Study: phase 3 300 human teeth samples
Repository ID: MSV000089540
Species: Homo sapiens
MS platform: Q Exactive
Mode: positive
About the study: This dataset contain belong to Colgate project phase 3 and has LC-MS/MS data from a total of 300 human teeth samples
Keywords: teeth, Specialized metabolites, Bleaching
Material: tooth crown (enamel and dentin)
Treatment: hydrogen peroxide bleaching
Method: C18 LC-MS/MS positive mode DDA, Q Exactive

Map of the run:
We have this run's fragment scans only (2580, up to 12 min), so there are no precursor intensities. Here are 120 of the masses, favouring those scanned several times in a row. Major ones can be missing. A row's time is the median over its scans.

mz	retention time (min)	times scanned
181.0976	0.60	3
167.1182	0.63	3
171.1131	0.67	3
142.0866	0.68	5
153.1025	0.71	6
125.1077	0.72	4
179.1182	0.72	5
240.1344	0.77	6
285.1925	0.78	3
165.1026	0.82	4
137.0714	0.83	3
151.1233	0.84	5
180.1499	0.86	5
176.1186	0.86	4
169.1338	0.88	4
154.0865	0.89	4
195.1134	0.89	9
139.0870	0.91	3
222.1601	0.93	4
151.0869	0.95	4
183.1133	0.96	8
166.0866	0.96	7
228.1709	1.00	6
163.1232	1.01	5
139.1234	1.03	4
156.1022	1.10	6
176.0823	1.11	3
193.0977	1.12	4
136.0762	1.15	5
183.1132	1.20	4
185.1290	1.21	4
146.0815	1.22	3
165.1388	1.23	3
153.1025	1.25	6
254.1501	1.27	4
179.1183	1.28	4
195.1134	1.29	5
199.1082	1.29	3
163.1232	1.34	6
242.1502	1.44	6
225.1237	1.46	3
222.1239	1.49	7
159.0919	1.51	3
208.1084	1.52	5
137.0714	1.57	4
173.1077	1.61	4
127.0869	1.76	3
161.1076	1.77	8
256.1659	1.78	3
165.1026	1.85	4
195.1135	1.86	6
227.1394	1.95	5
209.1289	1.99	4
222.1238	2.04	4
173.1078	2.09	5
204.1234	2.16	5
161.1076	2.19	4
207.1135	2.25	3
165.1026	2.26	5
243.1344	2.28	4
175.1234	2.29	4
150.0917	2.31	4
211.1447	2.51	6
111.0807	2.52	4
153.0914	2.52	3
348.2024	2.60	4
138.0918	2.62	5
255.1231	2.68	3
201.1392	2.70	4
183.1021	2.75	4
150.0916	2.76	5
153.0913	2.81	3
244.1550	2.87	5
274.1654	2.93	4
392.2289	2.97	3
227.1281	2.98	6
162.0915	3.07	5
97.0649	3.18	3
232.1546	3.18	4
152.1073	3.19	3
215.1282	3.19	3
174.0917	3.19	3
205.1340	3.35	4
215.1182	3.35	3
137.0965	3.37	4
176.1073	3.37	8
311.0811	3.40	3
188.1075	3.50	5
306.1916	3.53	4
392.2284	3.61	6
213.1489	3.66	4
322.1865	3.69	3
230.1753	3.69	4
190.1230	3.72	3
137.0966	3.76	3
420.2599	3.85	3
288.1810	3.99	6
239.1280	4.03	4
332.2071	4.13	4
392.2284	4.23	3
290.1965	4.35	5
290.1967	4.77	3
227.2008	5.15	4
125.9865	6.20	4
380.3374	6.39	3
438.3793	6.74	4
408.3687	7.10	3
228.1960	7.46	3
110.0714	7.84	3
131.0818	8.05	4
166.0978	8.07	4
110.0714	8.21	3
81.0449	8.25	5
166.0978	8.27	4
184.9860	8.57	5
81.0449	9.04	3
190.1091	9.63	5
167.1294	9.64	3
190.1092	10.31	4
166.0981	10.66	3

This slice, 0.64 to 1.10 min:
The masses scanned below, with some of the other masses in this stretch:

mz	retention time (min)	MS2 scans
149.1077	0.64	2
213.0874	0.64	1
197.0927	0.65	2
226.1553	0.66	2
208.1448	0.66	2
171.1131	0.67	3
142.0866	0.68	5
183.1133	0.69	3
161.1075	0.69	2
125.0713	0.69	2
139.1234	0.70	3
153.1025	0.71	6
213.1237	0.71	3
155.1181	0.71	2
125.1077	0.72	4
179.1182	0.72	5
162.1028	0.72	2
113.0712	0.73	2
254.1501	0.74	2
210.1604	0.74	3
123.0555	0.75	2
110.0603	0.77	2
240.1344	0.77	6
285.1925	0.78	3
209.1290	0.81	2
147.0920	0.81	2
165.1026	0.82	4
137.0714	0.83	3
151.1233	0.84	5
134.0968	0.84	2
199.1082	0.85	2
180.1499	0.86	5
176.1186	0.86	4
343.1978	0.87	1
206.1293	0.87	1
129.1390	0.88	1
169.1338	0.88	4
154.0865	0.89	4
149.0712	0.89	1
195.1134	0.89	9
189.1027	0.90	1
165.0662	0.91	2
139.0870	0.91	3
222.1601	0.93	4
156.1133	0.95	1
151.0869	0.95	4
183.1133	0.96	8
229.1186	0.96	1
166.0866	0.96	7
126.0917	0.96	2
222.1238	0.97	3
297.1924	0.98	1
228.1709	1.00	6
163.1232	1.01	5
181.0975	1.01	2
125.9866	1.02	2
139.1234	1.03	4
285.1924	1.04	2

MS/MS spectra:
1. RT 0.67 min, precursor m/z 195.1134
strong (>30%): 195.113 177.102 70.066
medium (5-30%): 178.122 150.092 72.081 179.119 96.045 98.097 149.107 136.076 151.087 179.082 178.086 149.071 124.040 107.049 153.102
Composition C10H15N2O2+; not identified further. (p = 0.91).
Peaks:
  m/z 195.113 precursor
  m/z 179.082 C9H11N2O2+
  m/z 178.086 C10H12NO2+
  m/z 177.102 C10H13N2O+
  m/z 153.102 C8H13N2O+
  m/z 151.087 C8H11N2O+
  m/z 150.092 C9H12NO+
  m/z 149.107 C9H13N2+
  m/z 149.071 C8H9N2O+
  m/z 136.076 C8H10NO+
  m/z 124.040 C6H6NO2+
  m/z 107.049 C7H7O+
  m/z 98.097 C6H12N+
  m/z 96.045 C5H6NO+
  m/z 72.081 C4H10N+
  m/z 70.066 C4H8N+
Ranked candidates for C10H14N2O2 [M+H]+:
  O=C1C2CCCN2C(=O)C2CCCN12 (0.14)
  Laccarin, CC(O)=C1C(O)=NC2C1=NCCC2C (0.06)
  other (0.80)

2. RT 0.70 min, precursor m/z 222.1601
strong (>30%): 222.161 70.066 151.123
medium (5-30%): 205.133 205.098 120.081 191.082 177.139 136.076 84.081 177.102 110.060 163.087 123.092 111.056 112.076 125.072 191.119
Composition C12H20N3O+; not identified further. (p = 0.96).
Peaks:
  m/z 222.161 precursor
  m/z 205.133 C12H17N2O+
  m/z 191.119 C11H15N2O+
  m/z 177.139 C11H17N2+
  m/z 177.102 C10H13N2O+
  m/z 163.087 C9H11N2O+
  m/z 151.123 C9H15N2+
  m/z 136.076 C8H10NO+
  m/z 125.072 C6H9N2O+
  m/z 120.081 C8H10N+
  m/z 112.076 C6H10NO+
  m/z 111.056 C5H7N2O+
  m/z 110.060 C6H8NO+
  m/z 84.081 C5H10N+
  m/z 70.066 C4H8N+

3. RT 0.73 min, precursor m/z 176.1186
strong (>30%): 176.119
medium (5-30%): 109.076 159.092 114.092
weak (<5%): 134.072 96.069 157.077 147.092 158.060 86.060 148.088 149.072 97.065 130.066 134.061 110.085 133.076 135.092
Ion C10H14N3+, likely [M+H]+ of C10H13N3; structure open. (p = 0.96).
Peaks:
  m/z 176.119 precursor
  m/z 159.092 C10H11N2+
  m/z 148.088 C8H10N3+
  m/z 147.092 C9H11N2+
  m/z 135.092 C8H11N2+
  m/z 134.072 C7H8N3+
  m/z 133.076 C8H9N2+
  m/z 130.066 C9H8N+
  m/z 109.076 C6H9N2+
Ranked candidates for C10H13N3 [M+H]+:
  Simpinicline, C(=CC1CCNC1)c1cncnc1 (0.21)
  5-(3,4-dihydro-2H-pyrrol-5-yl)-4-methylpyridin-2-amine, Cc1cc(N)ncc1C1=NCCC1 (0.04)
  other (0.75)

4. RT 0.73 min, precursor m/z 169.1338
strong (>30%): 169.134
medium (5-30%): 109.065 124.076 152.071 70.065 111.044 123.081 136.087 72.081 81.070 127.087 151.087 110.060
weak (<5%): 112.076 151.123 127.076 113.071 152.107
Composition C9H17N2O+; not identified further. Possibly formed in the source. (p = 0.99).
Peaks:
  m/z 169.134 precursor
  m/z 152.107 C9H14NO+
  m/z 151.123 C9H15N2+
  m/z 127.087 C6H11N2O+
  m/z 124.076 C7H10NO+
  m/z 113.071 C5H9N2O+
  m/z 112.076 C6H10NO+
  m/z 110.060 C6H8NO+
  m/z 109.065 C7H9O+
  m/z 81.070 C6H9+
  m/z 72.081 C4H10N+
  m/z 70.065 C4H8N+

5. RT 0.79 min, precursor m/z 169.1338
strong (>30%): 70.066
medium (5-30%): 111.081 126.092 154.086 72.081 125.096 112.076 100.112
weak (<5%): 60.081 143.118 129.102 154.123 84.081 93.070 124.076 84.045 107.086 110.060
Composition C9H17N2O+; not identified further. Possibly formed in the source. (p = 0.98).
Peaks:
  m/z 126.092 C7H12NO+
  m/z 125.096 C8H13O+
  m/z 112.076 C6H10NO+
  m/z 111.081 C7H11O+
  m/z 100.112 C6H14N+
  m/z 72.081 C4H10N+
  m/z 70.066 C4H8N+
  m/z 60.081 C3H10N+

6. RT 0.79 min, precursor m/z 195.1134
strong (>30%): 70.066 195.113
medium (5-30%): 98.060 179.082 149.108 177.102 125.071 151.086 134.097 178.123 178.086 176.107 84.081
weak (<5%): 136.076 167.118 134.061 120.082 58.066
Composition C10H15N2O2+; not identified further. (p = 0.99).
Peaks:
  m/z 195.113 precursor
  m/z 179.082 C9H11N2O2+
  m/z 178.086 C10H12NO2+
  m/z 177.102 C10H13N2O+
  m/z 167.118 C9H15N2O+
  m/z 151.086 C8H11N2O+
  m/z 149.108 C9H13N2+
  m/z 136.076 C8H10NO+
  m/z 134.097 C9H12N+
  m/z 125.071 C6H9N2O+
  m/z 98.060 C5H8NO+
  m/z 84.081 C5H10N+
  m/z 70.066 C4H8N+

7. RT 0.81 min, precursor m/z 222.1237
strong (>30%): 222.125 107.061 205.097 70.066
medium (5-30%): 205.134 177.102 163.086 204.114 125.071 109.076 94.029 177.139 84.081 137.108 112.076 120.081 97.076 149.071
Ion C11H16N3O2+, likely [M+H]+ of C11H15N3O2; structure open. (p = 0.83).
Peaks:
  m/z 222.125 precursor
  m/z 205.097 C11H13N2O2+
  m/z 204.114 C11H14N3O+
  m/z 177.102 C10H13N2O+
  m/z 163.086 C9H11N2O+
  m/z 149.071 C8H9N2O+
  m/z 137.108 C8H13N2+
  m/z 125.071 C6H9N2O+
  m/z 120.081 C8H10N+
  m/z 112.076 C6H10NO+
  m/z 109.076 C6H9N2+
  m/z 107.061 C6H7N2+
  m/z 97.076 C5H9N2+
  m/z 94.029 C5H4NO+
  m/z 84.081 C5H10N+
  m/z 70.066 C4H8N+

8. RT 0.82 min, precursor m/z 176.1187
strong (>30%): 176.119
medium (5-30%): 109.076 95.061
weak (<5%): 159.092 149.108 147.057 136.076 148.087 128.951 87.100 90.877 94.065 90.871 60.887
Composition C10H14N3+; not identified further. (p = 0.97).
Peaks:
  m/z 176.119 precursor
  m/z 159.092 C10H11N2+
  m/z 149.108 C9H13N2+
  m/z 148.087 C8H10N3+
  m/z 109.076 C6H9N2+
  m/z 95.061 C5H7N2+
  m/z 94.065 C6H8N+

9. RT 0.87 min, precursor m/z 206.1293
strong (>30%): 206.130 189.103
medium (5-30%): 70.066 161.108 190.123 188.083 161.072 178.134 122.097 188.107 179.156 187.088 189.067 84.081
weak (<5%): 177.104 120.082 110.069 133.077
Best ion formula, uncertain: C11H16N3O+. (p = 0.75).
Peaks:
  m/z 206.130 precursor
  m/z 189.103 C11H13N2O+
  m/z 178.134 C10H16N3+
  m/z 177.104 C10H13N2O+
  m/z 161.108 C10H13N2+
  m/z 161.072 C9H9N2O+
  m/z 133.077 C8H9N2+
  m/z 122.097 C8H12N+
  m/z 120.082 C8H10N+
  m/z 84.081 C5H10N+
  m/z 70.066 C4H8N+

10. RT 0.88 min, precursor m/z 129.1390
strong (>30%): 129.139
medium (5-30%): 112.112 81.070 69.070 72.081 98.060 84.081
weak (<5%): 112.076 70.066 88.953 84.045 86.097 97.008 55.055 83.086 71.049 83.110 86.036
Ion C7H17N2+, likely [M+H]+ of C7H16N2; structure open. (p = 0.86).
Peaks:
  m/z 129.139 precursor
  m/z 112.112 C7H14N+
  m/z 86.097 C5H12N+
  m/z 84.081 C5H10N+
  m/z 83.086 C6H11+
  m/z 72.081 C4H10N+
  m/z 70.066 C4H8N+
  m/z 69.070 C5H9+
  m/z 55.055 C4H7+

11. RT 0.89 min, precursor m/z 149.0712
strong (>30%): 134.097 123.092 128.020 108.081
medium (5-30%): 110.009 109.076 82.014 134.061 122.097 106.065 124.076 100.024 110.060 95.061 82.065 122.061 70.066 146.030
Composition C8H9N2O+; not identified further. Possibly formed in the source. Some main peaks are unassigned, so the spectrum may be mixed.

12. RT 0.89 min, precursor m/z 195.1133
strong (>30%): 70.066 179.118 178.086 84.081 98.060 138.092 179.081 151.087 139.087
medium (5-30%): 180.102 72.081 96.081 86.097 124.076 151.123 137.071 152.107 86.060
Best ion formula, uncertain: C10H15N2O2+. (p = 0.75).
Peaks:
  m/z 178.086 C10H12NO2+
  m/z 152.107 C9H14NO+
  m/z 151.123 C9H15N2+
  m/z 151.087 C8H11N2O+
  m/z 139.087 C7H11N2O+
  m/z 138.092 C8H12NO+
  m/z 137.071 C7H9N2O+
  m/z 124.076 C7H10NO+
  m/z 98.060 C5H8NO+
  m/z 96.081 C6H10N+
  m/z 86.097 C5H12N+
  m/z 86.060 C4H8NO+
  m/z 84.081 C5H10N+
  m/z 72.081 C4H10N+
  m/z 70.066 C4H8N+

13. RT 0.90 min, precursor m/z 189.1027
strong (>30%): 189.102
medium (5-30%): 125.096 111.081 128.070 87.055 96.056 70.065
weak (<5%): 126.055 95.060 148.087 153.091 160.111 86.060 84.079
Composition C11H13N2O+; not identified further. A better scan would help confirm this.

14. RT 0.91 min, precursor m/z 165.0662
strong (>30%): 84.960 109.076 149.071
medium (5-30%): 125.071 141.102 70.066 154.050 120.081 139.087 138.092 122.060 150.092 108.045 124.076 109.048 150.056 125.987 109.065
Composition C8H9N2O2+; not identified further. A better scan would help confirm this. Some main peaks are unassigned, so the spectrum may be mixed.

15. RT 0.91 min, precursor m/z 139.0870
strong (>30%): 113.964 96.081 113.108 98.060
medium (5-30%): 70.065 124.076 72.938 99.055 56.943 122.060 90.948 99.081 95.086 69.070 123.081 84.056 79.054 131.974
Best ion formula, uncertain: C7H11N2O+.

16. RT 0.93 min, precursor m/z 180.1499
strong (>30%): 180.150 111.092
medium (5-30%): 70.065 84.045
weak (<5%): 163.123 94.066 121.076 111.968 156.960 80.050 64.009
Composition C10H18N3+; not identified further. (p = 0.99).
Peaks:
  m/z 180.150 precursor
  m/z 163.123 C10H15N2+
  m/z 121.076 C7H9N2+
  m/z 111.092 C6H11N2+
  m/z 94.066 C6H8N+
  m/z 70.065 C4H8N+

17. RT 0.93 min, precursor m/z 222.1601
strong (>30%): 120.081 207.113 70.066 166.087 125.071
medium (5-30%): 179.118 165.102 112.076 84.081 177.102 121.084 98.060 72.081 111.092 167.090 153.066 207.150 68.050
Best ion formula, uncertain: C12H20N3O+. A better scan would help confirm this. (p = 0.81).
Peaks:
  m/z 179.118 C10H15N2O+
  m/z 177.102 C10H13N2O+
  m/z 165.102 C9H13N2O+
  m/z 125.071 C6H9N2O+
  m/z 120.081 C8H10N+
  m/z 112.076 C6H10NO+
  m/z 111.092 C6H11N2+
  m/z 98.060 C5H8NO+
  m/z 84.081 C5H10N+
  m/z 72.081 C4H10N+
  m/z 70.066 C4H8N+
  m/z 68.050 C4H6N+

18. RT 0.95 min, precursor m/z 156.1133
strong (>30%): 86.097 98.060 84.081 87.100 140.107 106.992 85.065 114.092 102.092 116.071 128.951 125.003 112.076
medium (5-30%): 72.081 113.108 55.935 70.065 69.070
Ion C7H14N3O+, likely [M+H]+ of C7H13N3O; structure open. A better scan would help confirm this. (p = 0.74).
Peaks:
  m/z 114.092 C6H12NO+
  m/z 113.108 C6H13N2+
  m/z 112.076 C6H10NO+
  m/z 102.092 C5H12NO+
  m/z 98.060 C5H8NO+
  m/z 86.097 C5H12N+
  m/z 85.065 C5H9O+
  m/z 84.081 C5H10N+
  m/z 72.081 C4H10N+
  m/z 70.065 C4H8N+
  m/z 69.070 C5H9+

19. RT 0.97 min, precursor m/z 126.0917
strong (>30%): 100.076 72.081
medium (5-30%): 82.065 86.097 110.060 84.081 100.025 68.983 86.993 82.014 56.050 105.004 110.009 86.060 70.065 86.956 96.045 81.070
Composition C7H12NO+; not identified further. (p = 0.99).
Peaks:
  m/z 110.060 C6H8NO+
  m/z 100.076 C5H10NO+
  m/z 96.045 C5H6NO+
  m/z 86.060 C4H8NO+
  m/z 84.081 C5H10N+
  m/z 82.065 C5H8N+
  m/z 81.070 C6H9+
  m/z 72.081 C4H10N+
  m/z 70.065 C4H8N+
  m/z 56.050 C3H6N+

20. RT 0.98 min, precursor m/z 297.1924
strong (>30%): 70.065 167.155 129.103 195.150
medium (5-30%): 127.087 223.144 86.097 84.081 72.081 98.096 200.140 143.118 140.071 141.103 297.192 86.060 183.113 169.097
Ion C14H25N4O3+, likely [M+H]+ of C14H24N4O3; structure open. (p = 0.96). Class: Carboxylic acids and derivatives.
Peaks:
  m/z 297.192 precursor
  m/z 223.144 C12H19N2O2+
  m/z 200.140 C9H18N3O2+
  m/z 195.150 C11H19N2O+
  m/z 183.113 C9H15N2O2+
  m/z 169.097 C8H13N2O2+
  m/z 167.155 C10H19N2+
  m/z 143.118 C7H15N2O+
  m/z 141.103 C7H13N2O+
  m/z 140.071 C7H10NO2+
  m/z 129.103 C6H13N2O+
  m/z 127.087 C6H11N2O+
  m/z 98.096 C6H12N+
  m/z 86.097 C5H12N+
  m/z 86.060 C4H8NO+
  m/z 84.081 C5H10N+
  m/z 72.081 C4H10N+
  m/z 70.065 C4H8N+

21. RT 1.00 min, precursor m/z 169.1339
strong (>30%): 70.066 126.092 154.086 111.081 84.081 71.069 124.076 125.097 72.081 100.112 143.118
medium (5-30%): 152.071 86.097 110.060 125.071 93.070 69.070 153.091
Best ion formula, uncertain: C9H17N2O+. (p = 0.75).
Peaks:
  m/z 143.118 C7H15N2O+
  m/z 126.092 C7H12NO+
  m/z 125.097 C8H13O+
  m/z 125.071 C6H9N2O+
  m/z 124.076 C7H10NO+
  m/z 111.081 C7H11O+
  m/z 110.060 C6H8NO+
  m/z 100.112 C6H14N+
  m/z 93.070 C7H9+
  m/z 86.097 C5H12N+
  m/z 84.081 C5H10N+
  m/z 72.081 C4H10N+
  m/z 70.066 C4H8N+
  m/z 69.070 C5H9+

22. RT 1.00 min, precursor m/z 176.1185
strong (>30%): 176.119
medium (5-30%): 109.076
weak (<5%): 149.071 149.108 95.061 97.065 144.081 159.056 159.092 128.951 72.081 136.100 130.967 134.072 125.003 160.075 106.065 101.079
Best ion formula, uncertain: C10H14N3+. (p = 0.89).
Peaks:
  m/z 176.119 precursor
  m/z 159.092 C10H11N2+
  m/z 149.108 C9H13N2+
  m/z 134.072 C7H8N3+
  m/z 109.076 C6H9N2+
  m/z 106.065 C7H8N+
  m/z 95.061 C5H7N2+
  m/z 72.081 C4H10N+

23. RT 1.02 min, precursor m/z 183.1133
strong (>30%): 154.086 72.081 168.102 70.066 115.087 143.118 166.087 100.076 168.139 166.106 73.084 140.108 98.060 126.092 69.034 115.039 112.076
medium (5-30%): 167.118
Best ion formula, uncertain: C9H15N2O2+. (p = 0.67).
Peaks:
  m/z 166.087 C9H12NO2+
  m/z 154.086 C8H12NO2+
  m/z 140.108 C8H14NO+
  m/z 126.092 C7H12NO+
  m/z 115.087 C5H11N2O+
  m/z 112.076 C6H10NO+
  m/z 100.076 C5H10NO+
  m/z 98.060 C5H8NO+
  m/z 72.081 C4H10N+
  m/z 70.066 C4H8N+
  m/z 69.034 C4H5O+

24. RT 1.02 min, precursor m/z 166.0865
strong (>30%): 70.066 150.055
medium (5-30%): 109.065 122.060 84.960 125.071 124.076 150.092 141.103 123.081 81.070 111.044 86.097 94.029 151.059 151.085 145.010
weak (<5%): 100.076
Composition C9H12NO2+; not identified further. (p = 0.99).
Peaks:
  m/z 150.055 C8H8NO2+
  m/z 124.076 C7H10NO+
  m/z 122.060 C7H8NO+
  m/z 111.044 C6H7O2+
  m/z 109.065 C7H9O+
  m/z 100.076 C5H10NO+
  m/z 94.029 C5H4NO+
  m/z 81.070 C6H9+
  m/z 70.066 C4H8N+

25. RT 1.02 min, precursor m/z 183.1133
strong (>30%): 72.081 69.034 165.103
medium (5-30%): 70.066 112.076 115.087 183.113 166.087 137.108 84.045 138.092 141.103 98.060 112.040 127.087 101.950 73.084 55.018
Composition C9H15N2O2+; not identified further. (p = 0.99).
Peaks:
  m/z 183.113 precursor
  m/z 166.087 C9H12NO2+
  m/z 165.103 C9H13N2O+
  m/z 141.103 C7H13N2O+
  m/z 138.092 C8H12NO+
  m/z 137.108 C8H13N2+
  m/z 127.087 C6H11N2O+
  m/z 115.087 C5H11N2O+
  m/z 112.076 C6H10NO+
  m/z 112.040 C5H6NO2+
  m/z 98.060 C5H8NO+
  m/z 84.045 C4H6NO+
  m/z 72.081 C4H10N+
  m/z 70.066 C4H8N+
  m/z 69.034 C4H5O+
  m/z 55.018 C3H3O+

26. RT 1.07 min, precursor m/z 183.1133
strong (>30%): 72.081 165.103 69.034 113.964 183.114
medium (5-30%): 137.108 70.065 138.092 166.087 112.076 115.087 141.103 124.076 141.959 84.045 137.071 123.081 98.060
Composition C9H15N2O2+; not identified further. (p = 0.99).
Peaks:
  m/z 183.114 precursor
  m/z 166.087 C9H12NO2+
  m/z 165.103 C9H13N2O+
  m/z 141.103 C7H13N2O+
  m/z 138.092 C8H12NO+
  m/z 137.108 C8H13N2+
  m/z 137.071 C7H9N2O+
  m/z 124.076 C7H10NO+
  m/z 115.087 C5H11N2O+
  m/z 112.076 C6H10NO+
  m/z 98.060 C5H8NO+
  m/z 84.045 C4H6NO+
  m/z 72.081 C4H10N+
  m/z 70.065 C4H8N+
  m/z 69.034 C4H5O+

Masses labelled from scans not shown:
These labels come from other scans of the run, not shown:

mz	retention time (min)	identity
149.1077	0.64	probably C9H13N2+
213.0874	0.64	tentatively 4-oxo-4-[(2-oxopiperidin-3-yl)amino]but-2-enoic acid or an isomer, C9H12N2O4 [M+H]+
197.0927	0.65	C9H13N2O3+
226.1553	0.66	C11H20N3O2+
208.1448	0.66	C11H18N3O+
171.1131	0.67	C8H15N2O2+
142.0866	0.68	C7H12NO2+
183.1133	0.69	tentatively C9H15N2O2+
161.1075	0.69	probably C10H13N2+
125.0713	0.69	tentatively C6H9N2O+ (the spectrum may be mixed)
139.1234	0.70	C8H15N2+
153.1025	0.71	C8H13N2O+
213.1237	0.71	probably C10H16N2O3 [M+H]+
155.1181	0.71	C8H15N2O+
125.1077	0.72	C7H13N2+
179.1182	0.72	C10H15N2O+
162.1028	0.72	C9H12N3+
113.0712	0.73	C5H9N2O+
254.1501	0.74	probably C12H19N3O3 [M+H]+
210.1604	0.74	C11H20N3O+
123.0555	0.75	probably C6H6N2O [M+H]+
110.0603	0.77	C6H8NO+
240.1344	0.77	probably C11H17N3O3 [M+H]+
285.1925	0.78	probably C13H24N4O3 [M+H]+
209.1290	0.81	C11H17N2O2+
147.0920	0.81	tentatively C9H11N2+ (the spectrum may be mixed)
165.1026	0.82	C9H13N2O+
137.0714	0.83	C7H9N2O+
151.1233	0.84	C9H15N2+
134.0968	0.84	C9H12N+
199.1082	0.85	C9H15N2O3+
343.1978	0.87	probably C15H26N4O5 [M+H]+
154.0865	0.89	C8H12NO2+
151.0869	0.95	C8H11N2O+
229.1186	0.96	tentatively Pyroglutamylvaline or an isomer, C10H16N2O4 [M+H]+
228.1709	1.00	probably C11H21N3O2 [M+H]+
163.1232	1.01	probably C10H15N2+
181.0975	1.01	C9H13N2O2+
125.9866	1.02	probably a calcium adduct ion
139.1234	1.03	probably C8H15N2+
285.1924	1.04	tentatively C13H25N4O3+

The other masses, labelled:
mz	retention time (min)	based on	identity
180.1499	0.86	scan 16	C10H18N3+
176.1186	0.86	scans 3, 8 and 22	probably C10H13N3 [M+H]+
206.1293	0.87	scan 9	tentatively C11H16N3O+
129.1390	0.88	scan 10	probably C7H16N2 [M+H]+
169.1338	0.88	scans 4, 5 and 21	C9H17N2O+
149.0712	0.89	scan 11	probably C8H9N2O+ (the spectrum may be mixed)
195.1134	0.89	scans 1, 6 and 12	C10H15N2O2+
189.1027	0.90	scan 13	probably C11H13N2O+
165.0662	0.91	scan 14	probably C8H9N2O2+ (the spectrum may be mixed)
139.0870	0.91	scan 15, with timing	probably [M+H-NH3]+ of the molecule that gives 156.1133 (C7H13N3O)
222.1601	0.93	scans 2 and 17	C12H20N3O+
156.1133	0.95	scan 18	probably C7H13N3O [M+H]+
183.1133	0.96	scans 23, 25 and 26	tentatively C9H15N2O2+
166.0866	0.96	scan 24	C9H12NO2+
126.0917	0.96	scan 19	C7H12NO+
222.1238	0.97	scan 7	probably C11H15N3O2 [M+H]+
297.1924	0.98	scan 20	probably C14H24N4O3 [M+H]+

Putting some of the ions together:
- At 0.95 min, 2 masses probably come from one molecule, C7H13N3O: 156.1133 [M+H]+ and 139.0870 [M+H-NH3]+.